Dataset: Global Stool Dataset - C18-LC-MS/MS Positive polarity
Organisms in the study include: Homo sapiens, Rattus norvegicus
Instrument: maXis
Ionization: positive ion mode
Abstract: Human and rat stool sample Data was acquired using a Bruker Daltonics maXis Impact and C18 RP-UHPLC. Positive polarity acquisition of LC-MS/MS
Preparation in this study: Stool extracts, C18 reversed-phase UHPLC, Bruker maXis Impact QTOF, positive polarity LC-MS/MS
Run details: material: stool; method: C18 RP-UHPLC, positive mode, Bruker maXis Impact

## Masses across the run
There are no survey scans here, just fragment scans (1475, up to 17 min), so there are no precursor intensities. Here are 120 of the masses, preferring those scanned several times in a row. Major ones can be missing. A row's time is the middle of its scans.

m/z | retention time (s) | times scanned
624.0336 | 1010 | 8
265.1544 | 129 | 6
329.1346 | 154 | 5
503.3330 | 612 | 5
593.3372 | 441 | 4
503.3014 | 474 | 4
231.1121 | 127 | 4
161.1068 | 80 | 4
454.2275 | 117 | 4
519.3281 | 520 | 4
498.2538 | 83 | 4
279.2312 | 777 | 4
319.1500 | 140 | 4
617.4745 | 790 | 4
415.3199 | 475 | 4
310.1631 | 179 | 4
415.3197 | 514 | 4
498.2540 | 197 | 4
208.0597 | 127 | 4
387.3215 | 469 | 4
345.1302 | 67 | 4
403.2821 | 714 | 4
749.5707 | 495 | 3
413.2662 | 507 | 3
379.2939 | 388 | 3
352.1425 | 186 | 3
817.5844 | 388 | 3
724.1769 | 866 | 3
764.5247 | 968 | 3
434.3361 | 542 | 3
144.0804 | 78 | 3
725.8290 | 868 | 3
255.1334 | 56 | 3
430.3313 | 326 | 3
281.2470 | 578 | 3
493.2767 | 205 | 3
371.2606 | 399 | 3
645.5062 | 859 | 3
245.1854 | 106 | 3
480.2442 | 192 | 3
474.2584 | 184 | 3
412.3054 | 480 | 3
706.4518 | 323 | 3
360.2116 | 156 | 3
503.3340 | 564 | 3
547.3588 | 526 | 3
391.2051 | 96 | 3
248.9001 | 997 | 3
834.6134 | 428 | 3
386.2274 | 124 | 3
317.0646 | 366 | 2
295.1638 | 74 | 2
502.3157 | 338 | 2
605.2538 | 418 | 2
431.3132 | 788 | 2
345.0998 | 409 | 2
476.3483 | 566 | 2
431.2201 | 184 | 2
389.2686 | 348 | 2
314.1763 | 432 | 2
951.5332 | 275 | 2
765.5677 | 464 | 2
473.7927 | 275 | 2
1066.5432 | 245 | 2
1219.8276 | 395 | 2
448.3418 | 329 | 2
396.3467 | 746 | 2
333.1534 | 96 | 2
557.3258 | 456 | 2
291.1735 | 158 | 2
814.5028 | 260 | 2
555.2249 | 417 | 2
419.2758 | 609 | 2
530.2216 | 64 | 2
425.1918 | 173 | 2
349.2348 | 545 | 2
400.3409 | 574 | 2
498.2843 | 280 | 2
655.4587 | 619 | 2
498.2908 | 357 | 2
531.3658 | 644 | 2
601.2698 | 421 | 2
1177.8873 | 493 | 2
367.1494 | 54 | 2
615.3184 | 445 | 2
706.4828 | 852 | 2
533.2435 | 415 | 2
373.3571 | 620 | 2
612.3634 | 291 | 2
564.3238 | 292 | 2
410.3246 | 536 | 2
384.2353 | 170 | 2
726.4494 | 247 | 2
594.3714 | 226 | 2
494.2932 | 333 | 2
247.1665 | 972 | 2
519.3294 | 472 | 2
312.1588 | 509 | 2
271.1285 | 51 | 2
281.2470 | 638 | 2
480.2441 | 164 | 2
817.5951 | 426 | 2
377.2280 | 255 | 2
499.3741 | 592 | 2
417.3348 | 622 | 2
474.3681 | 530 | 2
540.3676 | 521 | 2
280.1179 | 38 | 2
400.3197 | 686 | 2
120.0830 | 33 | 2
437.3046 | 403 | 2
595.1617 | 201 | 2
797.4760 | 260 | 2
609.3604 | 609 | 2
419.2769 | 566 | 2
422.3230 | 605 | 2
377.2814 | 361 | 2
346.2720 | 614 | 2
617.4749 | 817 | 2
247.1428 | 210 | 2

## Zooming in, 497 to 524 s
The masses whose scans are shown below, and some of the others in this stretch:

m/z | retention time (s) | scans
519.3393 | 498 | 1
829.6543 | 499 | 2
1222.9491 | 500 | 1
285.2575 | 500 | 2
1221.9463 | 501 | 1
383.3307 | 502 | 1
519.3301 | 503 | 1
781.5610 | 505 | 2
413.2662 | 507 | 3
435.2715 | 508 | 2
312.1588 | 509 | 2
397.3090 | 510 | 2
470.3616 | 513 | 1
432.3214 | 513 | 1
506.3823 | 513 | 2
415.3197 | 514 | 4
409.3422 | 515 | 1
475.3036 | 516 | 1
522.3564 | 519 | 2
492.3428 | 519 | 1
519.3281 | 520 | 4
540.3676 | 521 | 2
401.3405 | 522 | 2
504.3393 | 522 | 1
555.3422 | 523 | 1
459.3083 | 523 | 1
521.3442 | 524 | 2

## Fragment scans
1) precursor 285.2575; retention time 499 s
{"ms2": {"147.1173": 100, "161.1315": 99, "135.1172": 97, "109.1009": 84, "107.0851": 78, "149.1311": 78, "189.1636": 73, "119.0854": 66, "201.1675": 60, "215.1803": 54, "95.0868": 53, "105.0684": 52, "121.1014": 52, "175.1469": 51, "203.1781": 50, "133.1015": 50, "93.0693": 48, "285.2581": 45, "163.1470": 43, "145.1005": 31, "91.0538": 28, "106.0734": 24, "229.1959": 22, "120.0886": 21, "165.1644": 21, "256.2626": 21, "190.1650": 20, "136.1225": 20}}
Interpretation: Composition C21H33+; not identified further. Likely class: Steroids and steroid derivatives.
Peaks: 285.2581 = C21H33+ precursor; 229.1959 = C17H25+ loss of C4H8; 215.1803 = C16H23+ loss of C5H10; 203.1781 = C15H23+ loss of C6H10; 189.1636 = C14H21+ loss of C7H12; 175.1469 = C13H19+; 165.1644 = C12H21+; 163.1470 = C12H19+; 161.1315 = C12H17+; 149.1311 = C11H17+; 147.1173 = C11H15+; 145.1005 = C11H13+; 135.1172 = C10H15+; 133.1015 = C10H13+; 121.1014 = C9H13+; 119.0854 = C9H11+; 109.1009 = C8H13+; 107.0851 = C8H11+; 105.0684 = C8H9+; 95.0868 = C7H11+; 93.0693 = C7H9+; 91.0538 = C7H7+
Ranked candidates: pregnanediol, CC(O)C1CCC2C3CCC4CC(O)CCC4(C)C3CCC12C as [M+H-2H2O]+: 43%; 5alpha-pregnene-3beta-ol, C=CC1CCC2C3CCC4CC(O)CCC4(C)C3CCC12C as [M+H-H2O]+: 4%; something else: 53%

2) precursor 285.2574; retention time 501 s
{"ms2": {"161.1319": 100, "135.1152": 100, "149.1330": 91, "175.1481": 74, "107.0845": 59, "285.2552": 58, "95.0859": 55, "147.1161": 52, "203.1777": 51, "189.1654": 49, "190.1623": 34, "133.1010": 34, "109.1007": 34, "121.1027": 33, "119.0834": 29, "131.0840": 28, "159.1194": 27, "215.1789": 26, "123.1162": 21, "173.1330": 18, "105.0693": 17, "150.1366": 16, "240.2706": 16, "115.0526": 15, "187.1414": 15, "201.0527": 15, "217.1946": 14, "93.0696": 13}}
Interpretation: Composition C21H33+; not identified further. Likely class: Steroids and steroid derivatives.
Peaks: 285.2552 = C21H33+ precursor; 217.1946 = C16H25+ loss of C5H8; 215.1789 = C16H23+ loss of C5H10; 203.1777 = C15H23+ loss of C6H10; 189.1654 = C14H21+ loss of C7H12; 175.1481 = C13H19+; 173.1330 = C13H17+; 161.1319 = C12H17+; 149.1330 = C11H17+; 147.1161 = C11H15+; 135.1152 = C10H15+; 133.1010 = C10H13+; 131.0840 = C10H11+; 123.1162 = C9H15+; 121.1027 = C9H13+; 115.0526 = C9H7+; 109.1007 = C8H13+; 107.0845 = C8H11+; 105.0693 = C8H9+; 95.0859 = C7H11+; 93.0696 = C7H9+
Ranked candidates: pregnanediol, CC(O)C1CCC2C3CCC4CC(O)CCC4(C)C3CCC12C as [M+H-2H2O]+: 44%; 5alpha-pregnene-3beta-ol, C=CC1CCC2C3CCC4CC(O)CCC4(C)C3CCC12C as [M+H-H2O]+: 4%; something else: 52%

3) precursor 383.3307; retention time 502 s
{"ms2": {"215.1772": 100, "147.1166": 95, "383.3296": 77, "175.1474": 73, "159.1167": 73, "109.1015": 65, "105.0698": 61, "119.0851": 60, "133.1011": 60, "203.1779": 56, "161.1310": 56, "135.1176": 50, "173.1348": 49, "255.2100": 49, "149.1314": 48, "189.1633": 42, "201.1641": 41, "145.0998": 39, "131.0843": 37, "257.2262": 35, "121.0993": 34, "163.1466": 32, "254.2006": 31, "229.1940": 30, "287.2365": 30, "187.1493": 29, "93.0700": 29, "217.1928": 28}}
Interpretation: Composition C27H43O+; not identified further. Likely class: Steroids and steroid derivatives.
Peaks: 383.3296 = C27H43O+ precursor; 287.2365 = C20H31O+ loss of C7H12; 257.2262 = C19H29+; 255.2100 = C19H27+; 229.1940 = C17H25+; 217.1928 = C16H25+; 215.1772 = C16H23+; 203.1779 = C15H23+; 201.1641 = C15H21+; 189.1633 = C14H21+; 187.1493 = C14H19+; 175.1474 = C13H19+; 163.1466 = C12H19+; 161.1310 = C12H17+; 159.1167 = C12H15+; 149.1314 = C11H17+; 147.1166 = C11H15+; 145.0998 = C11H13+; 135.1176 = C10H15+; 133.1011 = C10H13+; 131.0843 = C10H11+; 121.0993 = C9H13+; 119.0851 = C9H11+; 109.1015 = C8H13+; 105.0698 = C8H9+; 93.0700 = C7H9+

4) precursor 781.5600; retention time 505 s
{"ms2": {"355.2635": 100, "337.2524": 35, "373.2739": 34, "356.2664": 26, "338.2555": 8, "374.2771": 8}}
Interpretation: Composition C48H77O8+; not identified further. Likely class: Steroids and steroid derivatives.
Peaks: 373.2739 = C24H37O3+; 355.2635 = C24H35O2+; 337.2524 = C24H33O+

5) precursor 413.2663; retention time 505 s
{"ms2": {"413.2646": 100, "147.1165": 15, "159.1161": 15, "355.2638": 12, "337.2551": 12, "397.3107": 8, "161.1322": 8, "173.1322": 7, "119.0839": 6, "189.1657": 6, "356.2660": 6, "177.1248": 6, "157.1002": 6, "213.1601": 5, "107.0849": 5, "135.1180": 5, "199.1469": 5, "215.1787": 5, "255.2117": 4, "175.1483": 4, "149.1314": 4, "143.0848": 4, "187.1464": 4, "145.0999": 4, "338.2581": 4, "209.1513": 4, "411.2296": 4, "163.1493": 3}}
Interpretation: Ion formula probably C24H38NaO4+.
Peaks: 413.2646 = C24H38NaO4+ precursor; 337.2551 = C24H33O+; 255.2117 = C19H27+; 189.1657 = C14H21+; 177.1248 = C10H18NaO+; 175.1483 = C13H19+; 173.1322 = C13H17+; 163.1493 = C12H19+; 161.1322 = C12H17+; 159.1161 = C12H15+; 147.1165 = C11H15+; 135.1180 = C10H15+

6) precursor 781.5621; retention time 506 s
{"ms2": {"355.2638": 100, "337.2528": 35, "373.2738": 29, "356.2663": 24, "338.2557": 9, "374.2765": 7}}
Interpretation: Composition C48H77O8+; not identified further. Likely class: Steroids and steroid derivatives.
Peaks: 373.2738 = C24H37O3+; 355.2638 = C24H35O2+; 337.2528 = C24H33O+

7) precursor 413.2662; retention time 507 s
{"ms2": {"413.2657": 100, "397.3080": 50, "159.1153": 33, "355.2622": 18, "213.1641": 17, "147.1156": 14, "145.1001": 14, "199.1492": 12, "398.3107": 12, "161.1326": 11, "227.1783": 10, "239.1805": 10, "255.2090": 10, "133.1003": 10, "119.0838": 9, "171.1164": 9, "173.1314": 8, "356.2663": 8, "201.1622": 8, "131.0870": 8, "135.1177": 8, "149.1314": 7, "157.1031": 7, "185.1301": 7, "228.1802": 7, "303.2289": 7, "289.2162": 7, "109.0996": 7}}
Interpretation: C24H38NaO4+; most likely C24H38O4 as [M+Na]+. No structure assigned. Likely class: Steroids and steroid derivatives.
Peaks: 413.2657 = C24H38NaO4+ precursor; 239.1805 = C18H23+; 213.1641 = C16H21+; 199.1492 = C15H19+; 171.1164 = C13H15+; 161.1326 = C12H17+; 135.1177 = C10H15+; 131.0870 = C10H11+
Ranked candidates for C24H38O4 [M+Na]+: Apocholic acid, CC(CCC(=O)O)C1CCC2=C3CCC4CC(O)CCC4(C)C3CC(O)C21C: 29%; 7alpha,12alpha-Dihydroxy-5beta-chol-2-en-24-oic Acid, CC(CCC(=O)O)C1CCC2C3C(O)CC4CC=CCC4(C)C3CC(O)C12C: 5%; something else: 66%

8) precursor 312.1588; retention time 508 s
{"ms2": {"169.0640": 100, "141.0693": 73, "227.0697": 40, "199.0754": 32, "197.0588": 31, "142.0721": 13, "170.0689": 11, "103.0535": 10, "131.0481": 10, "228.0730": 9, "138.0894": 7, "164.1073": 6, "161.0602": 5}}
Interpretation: Composition C19H22NO3+; not identified further. Likely class: Benzodioxoles.
Peaks: 227.0697 = C14H11O3+ loss of C5H11N; 199.0754 = C13H11O2+; 197.0588 = C13H9O2+; 169.0640 = C12H9O+; 164.1073 = C10H14NO+; 161.0602 = C10H9O2+; 141.0693 = C11H9+; 138.0894 = C8H12NO+; 131.0481 = C9H7O+; 103.0535 = C8H7+

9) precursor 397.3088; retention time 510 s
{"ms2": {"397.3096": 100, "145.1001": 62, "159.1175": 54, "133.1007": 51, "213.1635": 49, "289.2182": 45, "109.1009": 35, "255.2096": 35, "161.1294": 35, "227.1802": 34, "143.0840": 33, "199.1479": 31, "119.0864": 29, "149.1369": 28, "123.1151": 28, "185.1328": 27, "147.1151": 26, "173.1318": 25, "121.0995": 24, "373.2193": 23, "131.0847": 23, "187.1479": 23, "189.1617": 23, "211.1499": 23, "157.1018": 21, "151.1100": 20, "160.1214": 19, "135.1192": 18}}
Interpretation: Composition C27H41O2+; not identified further. Likely class: Steroids and steroid derivatives.
Peaks: 397.3096 = C27H41O2+ precursor; 289.2182 = C19H29O2+; 255.2096 = C19H27+; 227.1802 = C17H23+; 213.1635 = C16H21+; 211.1499 = C16H19+; 199.1479 = C15H19+; 189.1617 = C14H21+; 187.1479 = C14H19+; 185.1328 = C14H17+; 173.1318 = C13H17+; 159.1175 = C12H15+; 157.1018 = C12H13+; 151.1100 = C10H15O+; 147.1151 = C11H15+; 145.1001 = C11H13+; 143.0840 = C11H11+; 133.1007 = C10H13+; 131.0847 = C10H11+; 123.1151 = C9H15+; 121.0995 = C9H13+; 119.0864 = C9H11+; 109.1009 = C8H13+

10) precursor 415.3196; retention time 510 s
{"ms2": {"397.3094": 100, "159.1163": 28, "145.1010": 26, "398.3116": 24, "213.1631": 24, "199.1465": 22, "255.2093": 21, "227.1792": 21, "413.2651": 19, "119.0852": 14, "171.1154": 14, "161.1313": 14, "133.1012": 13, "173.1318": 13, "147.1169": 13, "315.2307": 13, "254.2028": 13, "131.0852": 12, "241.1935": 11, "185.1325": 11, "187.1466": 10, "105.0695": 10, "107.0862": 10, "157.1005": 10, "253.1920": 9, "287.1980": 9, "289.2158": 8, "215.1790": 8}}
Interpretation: trihydroxycholestanoic acid, C27H46O5, [M+H-2H2O]+, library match (level 2). SMILES C1(C(C)CCCC(C)C(=O)O)CCC2C3C(O)CC4CC(O)CCC4(C)C3CC(O)C12C. Compound class: Lipids and lipid-like molecules / Steroids and steroid derivatives.
Peaks: 397.3094 = C27H41O2+ loss of H2O; 315.2307 = C21H31O2+; 289.2158 = C19H29O2+; 287.1980 = C19H27O2+; 255.2093 = C19H27+; 253.1920 = C19H25+; 241.1935 = C18H25+; 227.1792 = C17H23+; 215.1790 = C16H23+; 213.1631 = C16H21+; 199.1465 = C15H19+; 187.1466 = C14H19+; 185.1325 = C14H17+; 173.1318 = C13H17+; 171.1154 = C13H15+; 161.1313 = C12H17+; 159.1163 = C12H15+; 157.1005 = C12H13+; 147.1169 = C11H15+; 145.1010 = C11H13+; 133.1012 = C10H13+; 131.0852 = C10H11+; 119.0852 = C9H11+; 107.0862 = C8H11+; 105.0695 = C8H9+

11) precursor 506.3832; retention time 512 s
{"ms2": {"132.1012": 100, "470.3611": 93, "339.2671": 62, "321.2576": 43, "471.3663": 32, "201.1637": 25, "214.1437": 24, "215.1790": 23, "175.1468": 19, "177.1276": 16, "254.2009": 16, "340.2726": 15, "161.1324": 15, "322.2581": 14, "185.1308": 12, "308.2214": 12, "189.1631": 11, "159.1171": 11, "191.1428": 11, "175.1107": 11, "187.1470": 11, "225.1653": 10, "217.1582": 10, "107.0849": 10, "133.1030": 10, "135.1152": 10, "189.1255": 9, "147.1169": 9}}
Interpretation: Likely leucinodeoxycholic acid, CC(C)CC(NC(=O)CCC(C)C1CCC2C3CCC4CC(O)CCC4(C)C3CC(O)C12C)C(=O)O or a close isomer (C30H51NO5, [M+H]+).
Peaks: 470.3611 = C30H48NO3+ loss of 2 H2O; 308.2214 = C18H30NO3+; 225.1653 = C17H21+; 217.1582 = C15H21O+; 215.1790 = C16H23+; 214.1437 = C11H20NO3+; 201.1637 = C15H21+; 191.1428 = C13H19O+; 189.1631 = C14H21+; 189.1255 = C13H17O+; 187.1470 = C14H19+; 185.1308 = C14H17+; 177.1276 = C12H17O+; 175.1468 = C13H19+; 175.1107 = C12H15O+; 161.1324 = C12H17+; 159.1171 = C12H15+; 147.1169 = C11H15+; 135.1152 = C10H15+; 132.1012 = C6H14NO2+; 107.0849 = C8H11+

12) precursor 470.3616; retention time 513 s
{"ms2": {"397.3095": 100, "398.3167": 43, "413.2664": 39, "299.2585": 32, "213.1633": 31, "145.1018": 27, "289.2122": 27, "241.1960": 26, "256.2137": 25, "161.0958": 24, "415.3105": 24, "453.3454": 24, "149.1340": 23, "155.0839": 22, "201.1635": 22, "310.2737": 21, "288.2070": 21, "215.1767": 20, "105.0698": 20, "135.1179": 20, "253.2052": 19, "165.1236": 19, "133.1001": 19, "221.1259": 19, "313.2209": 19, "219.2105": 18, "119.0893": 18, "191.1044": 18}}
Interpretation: Small ions: 149.1340 C11H17+, 135.1179 C10H15+.

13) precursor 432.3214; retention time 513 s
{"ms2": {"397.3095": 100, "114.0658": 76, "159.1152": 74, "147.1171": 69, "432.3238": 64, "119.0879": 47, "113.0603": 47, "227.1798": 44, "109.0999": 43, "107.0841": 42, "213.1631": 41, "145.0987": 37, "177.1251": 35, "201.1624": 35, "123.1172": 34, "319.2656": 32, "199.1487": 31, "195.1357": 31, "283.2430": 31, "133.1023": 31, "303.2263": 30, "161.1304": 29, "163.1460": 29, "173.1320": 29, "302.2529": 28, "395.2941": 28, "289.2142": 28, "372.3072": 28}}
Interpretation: Small ions: 123.1172 C9H15+. Formula candidates: C25H42N3O3+, score 0.24.

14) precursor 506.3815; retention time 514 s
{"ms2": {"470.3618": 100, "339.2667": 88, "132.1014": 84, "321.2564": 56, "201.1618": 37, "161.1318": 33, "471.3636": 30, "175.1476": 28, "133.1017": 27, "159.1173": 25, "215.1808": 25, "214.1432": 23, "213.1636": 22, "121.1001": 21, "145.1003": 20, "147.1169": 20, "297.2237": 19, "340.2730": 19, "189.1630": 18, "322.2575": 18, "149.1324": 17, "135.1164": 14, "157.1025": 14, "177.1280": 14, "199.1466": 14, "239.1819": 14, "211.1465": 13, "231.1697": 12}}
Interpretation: Likely leucinodeoxycholic acid, CC(C)CC(NC(=O)CCC(C)C1CCC2C3CCC4CC(O)CCC4(C)C3CC(O)C12C)C(=O)O or a close isomer (C30H51NO5, [M+H]+). Likely class: Steroids and steroid derivatives.
Peaks: 470.3618 = C30H48NO3+ loss of 2 H2O; 239.1819 = C18H23+; 215.1808 = C16H23+; 214.1432 = C11H20NO3+; 213.1636 = C16H21+; 211.1465 = C16H19+; 201.1618 = C15H21+; 199.1466 = C15H19+; 189.1630 = C14H21+; 177.1280 = C12H17O+; 175.1476 = C13H19+; 161.1318 = C12H17+; 159.1173 = C12H15+; 157.1025 = C12H13+; 149.1324 = C11H17+; 147.1169 = C11H15+; 145.1003 = C11H13+; 135.1164 = C10H15+; 133.1017 = C10H13+; 132.1014 = C6H14NO2+; 121.1001 = C9H13+

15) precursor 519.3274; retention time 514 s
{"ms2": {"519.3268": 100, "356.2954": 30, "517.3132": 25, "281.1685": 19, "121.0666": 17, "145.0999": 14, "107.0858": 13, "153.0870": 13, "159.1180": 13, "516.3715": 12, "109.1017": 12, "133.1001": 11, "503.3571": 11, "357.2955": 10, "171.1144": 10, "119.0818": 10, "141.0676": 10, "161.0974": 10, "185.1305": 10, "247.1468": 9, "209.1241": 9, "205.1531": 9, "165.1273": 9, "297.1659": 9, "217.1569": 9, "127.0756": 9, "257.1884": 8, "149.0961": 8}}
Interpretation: Small ions: 109.1017 C8H13+. Formula candidates: C29H47N2O4S+, score 0.09.

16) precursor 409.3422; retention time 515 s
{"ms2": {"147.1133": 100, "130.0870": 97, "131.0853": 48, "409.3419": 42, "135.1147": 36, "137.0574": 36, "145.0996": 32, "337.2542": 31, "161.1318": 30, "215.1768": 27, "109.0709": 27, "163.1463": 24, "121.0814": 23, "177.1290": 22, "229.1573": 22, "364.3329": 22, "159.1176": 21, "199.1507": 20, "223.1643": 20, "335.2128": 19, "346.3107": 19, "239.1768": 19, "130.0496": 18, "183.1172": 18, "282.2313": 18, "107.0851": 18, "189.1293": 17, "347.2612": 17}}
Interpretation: A weak lead: FA 18:2 amide of lysine, C24H44N2O3, [M+H]+. This scan alone may not settle the call.
Peaks: 409.3419 = C24H45N2O3+ precursor; 346.3107 = C23H40NO+ loss of CH5NO2; 239.1768 = C13H23N2O2+; 189.1293 = C13H17O+; 183.1172 = C14H15+; 177.1290 = C12H17O+; 163.1463 = C12H19+; 161.1318 = C12H17+; 159.1176 = C12H15+; 147.1133 = C6H15N2O2+; 145.0996 = C11H13+; 135.1147 = C10H15+; 131.0853 = C10H11+; 130.0870 = C6H12NO2+; 130.0496 = C5H8NO3+; 107.0851 = C8H11+

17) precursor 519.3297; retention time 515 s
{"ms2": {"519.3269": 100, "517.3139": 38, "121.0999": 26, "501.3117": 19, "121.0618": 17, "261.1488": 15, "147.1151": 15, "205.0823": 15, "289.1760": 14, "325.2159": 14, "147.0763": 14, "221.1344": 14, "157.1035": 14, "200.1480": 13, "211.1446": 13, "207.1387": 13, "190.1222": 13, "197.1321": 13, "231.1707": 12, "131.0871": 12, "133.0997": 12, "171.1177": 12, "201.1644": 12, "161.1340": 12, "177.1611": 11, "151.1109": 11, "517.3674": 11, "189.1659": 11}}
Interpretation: Formula candidates: C25H47N2O9+, score 0.11.

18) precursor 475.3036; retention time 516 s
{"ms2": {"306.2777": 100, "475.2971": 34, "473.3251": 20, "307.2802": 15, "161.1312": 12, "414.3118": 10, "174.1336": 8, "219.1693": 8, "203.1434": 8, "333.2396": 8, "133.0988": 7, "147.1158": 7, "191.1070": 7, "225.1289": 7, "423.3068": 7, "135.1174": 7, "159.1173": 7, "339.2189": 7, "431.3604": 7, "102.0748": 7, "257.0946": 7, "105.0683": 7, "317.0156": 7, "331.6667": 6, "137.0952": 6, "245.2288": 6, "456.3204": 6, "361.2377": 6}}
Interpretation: Ion formula probably C28H43O6+. This scan alone may not settle the call.

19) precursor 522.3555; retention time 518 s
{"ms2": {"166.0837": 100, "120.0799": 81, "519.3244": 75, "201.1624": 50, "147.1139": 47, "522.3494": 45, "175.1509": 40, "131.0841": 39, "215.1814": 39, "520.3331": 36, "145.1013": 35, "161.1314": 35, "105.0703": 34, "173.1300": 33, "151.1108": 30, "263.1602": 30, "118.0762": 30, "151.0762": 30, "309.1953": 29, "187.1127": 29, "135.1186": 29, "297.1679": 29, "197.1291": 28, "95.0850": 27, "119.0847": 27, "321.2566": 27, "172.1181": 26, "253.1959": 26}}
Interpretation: C33H48NO4+; most likely C33H47NO4 as [M+H]+. No structure assigned. This scan alone may not settle the call.
Peaks: 321.2566 = C24H33+; 253.1959 = C19H25+; 215.1814 = C16H23+; 201.1624 = C15H21+; 187.1127 = C13H15O+; 161.1314 = C12H17+; 151.1108 = C10H15O+; 151.0762 = C9H11O2+; 145.1013 = C11H13+; 131.0841 = C10H11+; 120.0799 = C8H10N+; 119.0847 = C9H11+; 105.0703 = C8H9+; 95.0850 = C7H11+
Ranked candidates: CC(CCC(=O)NC(Cc1ccccc1)C(=O)O)C1CCC2C3CC=C4CC(O)CCC4(C)C3CCC12C as [M+H]+: 27%; Phenylalanine conjugated chenodeoxycholic acid, CC(CCC(=O)NC(Cc1ccccc1)C(=O)O)C1CCC2C3C(O)CC4CC(O)CCC4(C)C3CCC12C as [M+H-H2O]+: 8%; Phe-DCA, CC(CCC(=O)NC(Cc1ccccc1)C(=O)O)C1CCC2C3CCC4CC(O)CCC4(C)C3CC(O)C12C as [M+H-H2O]+: 3%; something else: 62%

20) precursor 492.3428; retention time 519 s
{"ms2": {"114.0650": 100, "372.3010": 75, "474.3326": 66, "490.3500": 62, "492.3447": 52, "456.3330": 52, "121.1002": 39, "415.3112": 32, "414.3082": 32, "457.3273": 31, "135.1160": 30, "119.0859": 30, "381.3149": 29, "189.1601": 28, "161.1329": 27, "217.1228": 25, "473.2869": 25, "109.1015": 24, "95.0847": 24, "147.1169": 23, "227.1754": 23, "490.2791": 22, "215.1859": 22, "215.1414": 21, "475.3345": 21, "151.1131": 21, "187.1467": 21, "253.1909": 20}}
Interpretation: Losses from the precursor: H2O to 474.3326. Formula candidates: C27H46N3O5+, score 0.51. The first would be C27H45N3O5 as [M+H]+. Under C27H46N3O5+: fragment formulas: 474.3326 C27H44N3O4+, 415.3112 C22H43N2O5+, 372.3010 C23H38N3O+, 253.1909 C14H25N2O2+, 227.1754 C12H23N2O2+, 217.1228 C14H17O2+, 189.1601 C9H21N2O2+, 187.1467 C14H19+, 161.1329 C12H17+, 151.1131 C10H15O+, 147.1169 C11H15+, 135.1160 C10H15+, 121.1002 C9H13+, 119.0859 C9H11+, 114.0650 C4H8N3O+, 109.1015 C8H13+, 95.0847 C7H11+.

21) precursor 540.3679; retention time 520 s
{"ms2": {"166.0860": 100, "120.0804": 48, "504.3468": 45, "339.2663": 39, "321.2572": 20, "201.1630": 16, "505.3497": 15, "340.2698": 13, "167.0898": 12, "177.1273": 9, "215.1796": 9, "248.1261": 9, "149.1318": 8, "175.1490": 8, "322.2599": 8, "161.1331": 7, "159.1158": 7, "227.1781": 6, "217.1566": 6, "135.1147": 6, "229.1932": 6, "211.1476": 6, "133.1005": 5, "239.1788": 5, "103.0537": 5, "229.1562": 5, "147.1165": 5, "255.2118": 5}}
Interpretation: [M+H]+ of C33H49NO5; best candidate, uncertain: Phe-DCA, CC(CCC(=O)NC(Cc1ccccc1)C(=O)O)C1CCC2C3CCC4CC(O)CCC4(C)C3CC(O)C12C.
Peaks: 504.3468 = C33H46NO3+ loss of 2 H2O; 339.2663 = C24H35O+; 321.2572 = C24H33+; 255.2118 = C19H27+; 248.1261 = C14H18NO3+; 239.1788 = C18H23+; 229.1932 = C17H25+; 229.1562 = C16H21O+; 227.1781 = C17H23+; 217.1566 = C15H21O+; 215.1796 = C16H23+; 211.1476 = C16H19+; 201.1630 = C15H21+; 177.1273 = C12H17O+; 175.1490 = C13H19+; 166.0860 = C9H12NO2+; 161.1331 = C12H17+; 159.1158 = C12H15+; 149.1318 = C11H17+; 147.1165 = C11H15+; 133.1005 = C10H13+; 120.0804 = C8H10N+; 103.0537 = C8H7+
Ranked candidates for C33H49NO5 [M+H]+: Phe-DCA, CC(CCC(=O)NC(Cc1ccccc1)C(=O)O)C1CCC2C3CCC4CC(O)CCC4(C)C3CC(O)C12C: 65%; Phenylalanine conjugated chenodeoxycholic acid, CC(CCC(=O)NC(Cc1ccccc1)C(=O)O)C1CCC2C3C(O)CC4CC(O)CCC4(C)C3CCC12C: 4%; something else: 31%

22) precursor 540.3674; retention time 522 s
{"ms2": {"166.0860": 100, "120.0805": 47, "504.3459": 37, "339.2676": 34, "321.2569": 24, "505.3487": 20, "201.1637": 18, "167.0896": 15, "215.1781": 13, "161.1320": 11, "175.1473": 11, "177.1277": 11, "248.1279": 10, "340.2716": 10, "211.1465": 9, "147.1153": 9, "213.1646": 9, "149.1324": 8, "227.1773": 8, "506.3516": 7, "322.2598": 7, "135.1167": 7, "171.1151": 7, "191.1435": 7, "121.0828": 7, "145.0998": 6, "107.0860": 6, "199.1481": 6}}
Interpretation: [M+H]+ of C33H49NO5; best candidate, uncertain: Phe-DCA, CC(CCC(=O)NC(Cc1ccccc1)C(=O)O)C1CCC2C3CCC4CC(O)CCC4(C)C3CC(O)C12C. Likely class: Steroids and steroid derivatives.
Peaks: 504.3459 = C33H46NO3+ loss of 2 H2O; 339.2676 = C24H35O+; 321.2569 = C24H33+; 248.1279 = C14H18NO3+; 227.1773 = C17H23+; 215.1781 = C16H23+; 213.1646 = C16H21+; 211.1465 = C16H19+; 201.1637 = C15H21+; 199.1481 = C15H19+; 191.1435 = C13H19O+; 177.1277 = C12H17O+; 175.1473 = C13H19+; 171.1151 = C13H15+; 166.0860 = C9H12NO2+; 161.1320 = C12H17+; 149.1324 = C11H17+; 147.1153 = C11H15+; 145.0998 = C11H13+; 135.1167 = C10H15+; 120.0805 = C8H10N+; 107.0860 = C8H11+
Ranked candidates for C33H49NO5 [M+H]+: Phe-DCA, CC(CCC(=O)NC(Cc1ccccc1)C(=O)O)C1CCC2C3CCC4CC(O)CCC4(C)C3CC(O)C12C: 64%; Phenylalanine conjugated chenodeoxycholic acid, CC(CCC(=O)NC(Cc1ccccc1)C(=O)O)C1CCC2C3C(O)CC4CC(O)CCC4(C)C3CCC12C: 4%; something else: 32%

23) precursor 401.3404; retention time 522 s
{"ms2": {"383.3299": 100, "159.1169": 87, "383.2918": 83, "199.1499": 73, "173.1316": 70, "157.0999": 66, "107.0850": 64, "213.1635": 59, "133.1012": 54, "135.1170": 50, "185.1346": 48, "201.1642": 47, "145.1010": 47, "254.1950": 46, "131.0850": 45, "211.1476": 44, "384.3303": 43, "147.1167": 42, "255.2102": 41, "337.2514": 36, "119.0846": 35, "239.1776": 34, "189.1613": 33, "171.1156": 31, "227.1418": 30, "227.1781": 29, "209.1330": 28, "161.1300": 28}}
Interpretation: Composition C27H45O2+; not identified further. Likely class: Steroids and steroid derivatives. This scan alone may not settle the call.
Peaks: 383.3299 = C27H43O+ loss of H2O; 255.2102 = C19H27+; 227.1781 = C17H23+; 213.1635 = C16H21+; 211.1476 = C16H19+; 209.1330 = C16H17+; 201.1642 = C15H21+; 199.1499 = C15H19+; 189.1613 = C14H21+; 173.1316 = C13H17+; 171.1156 = C13H15+; 159.1169 = C12H15+; 157.0999 = C12H13+; 147.1167 = C11H15+; 145.1010 = C11H13+; 135.1170 = C10H15+; 133.1012 = C10H13+; 131.0850 = C10H11+; 119.0846 = C9H11+; 107.0850 = C8H11+
Ranked candidates: 7alpha,25-dihydroxycholesterol, CC(CCCC(C)(C)O)C1CCC2C3C(O)C=C4CC(O)CCC4(C)C3CCC12C as [M+H-H2O]+: 17%; 5beta-cholestane-3alpha,7alpha,12alpha,26-tetrol, CC(CO)CCCC(C)C1CCC2C3C(O)CC4CC(O)CCC4(C)C3CC(O)C12C as [M+H-2H2O]+: 8%; cholest-5-ene-3beta,7alpha,26-triol, CC(CO)CCCC(C)C1CCC2C3C(O)C=C4CC(O)CCC4(C)C3CCC12C as [M+H-H2O]+: 5%; 16alpha,27-dihydroxycholesterol, CC(CO)CCCC(C)C1C(O)CC2C3CC=C4CC(O)CCC4(C)C3CCC21C as [M+H-H2O]+: 5%; CC(CO)CCCC(C)C1CC(O)C2C3CC=C4CC(O)CCC4(C)C3CCC12C as [M+H-H2O]+: 3%; something else: 62%

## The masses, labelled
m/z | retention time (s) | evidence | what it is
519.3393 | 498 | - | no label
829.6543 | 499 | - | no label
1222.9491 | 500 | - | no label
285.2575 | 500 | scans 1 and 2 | C21H33+
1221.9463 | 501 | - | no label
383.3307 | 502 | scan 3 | C27H43O+
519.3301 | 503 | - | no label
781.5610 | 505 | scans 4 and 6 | C48H77O8+
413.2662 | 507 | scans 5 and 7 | probably C24H38O4 [M+Na]+
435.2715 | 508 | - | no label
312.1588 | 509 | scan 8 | C19H22NO3+
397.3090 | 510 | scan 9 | C27H41O2+
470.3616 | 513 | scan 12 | no label
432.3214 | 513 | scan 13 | no label
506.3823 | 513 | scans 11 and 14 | likely leucinodeoxycholic acid or an isomer, C30H51NO5 [M+H]+
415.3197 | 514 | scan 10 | putatively trihydroxycholestanoic acid, C27H46O5 [M+H-2H2O]+
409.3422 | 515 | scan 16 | tentatively FA 18:2 amide of lysine, C24H44N2O3 [M+H]+
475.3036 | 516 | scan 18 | tentatively C28H43O6+
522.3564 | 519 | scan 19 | probably C33H47NO4 [M+H]+
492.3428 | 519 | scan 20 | no label
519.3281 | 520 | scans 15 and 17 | no label
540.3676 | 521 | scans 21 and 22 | tentatively Phe-DCA, C33H49NO5 [M+H]+
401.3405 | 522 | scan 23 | probably C27H45O2+
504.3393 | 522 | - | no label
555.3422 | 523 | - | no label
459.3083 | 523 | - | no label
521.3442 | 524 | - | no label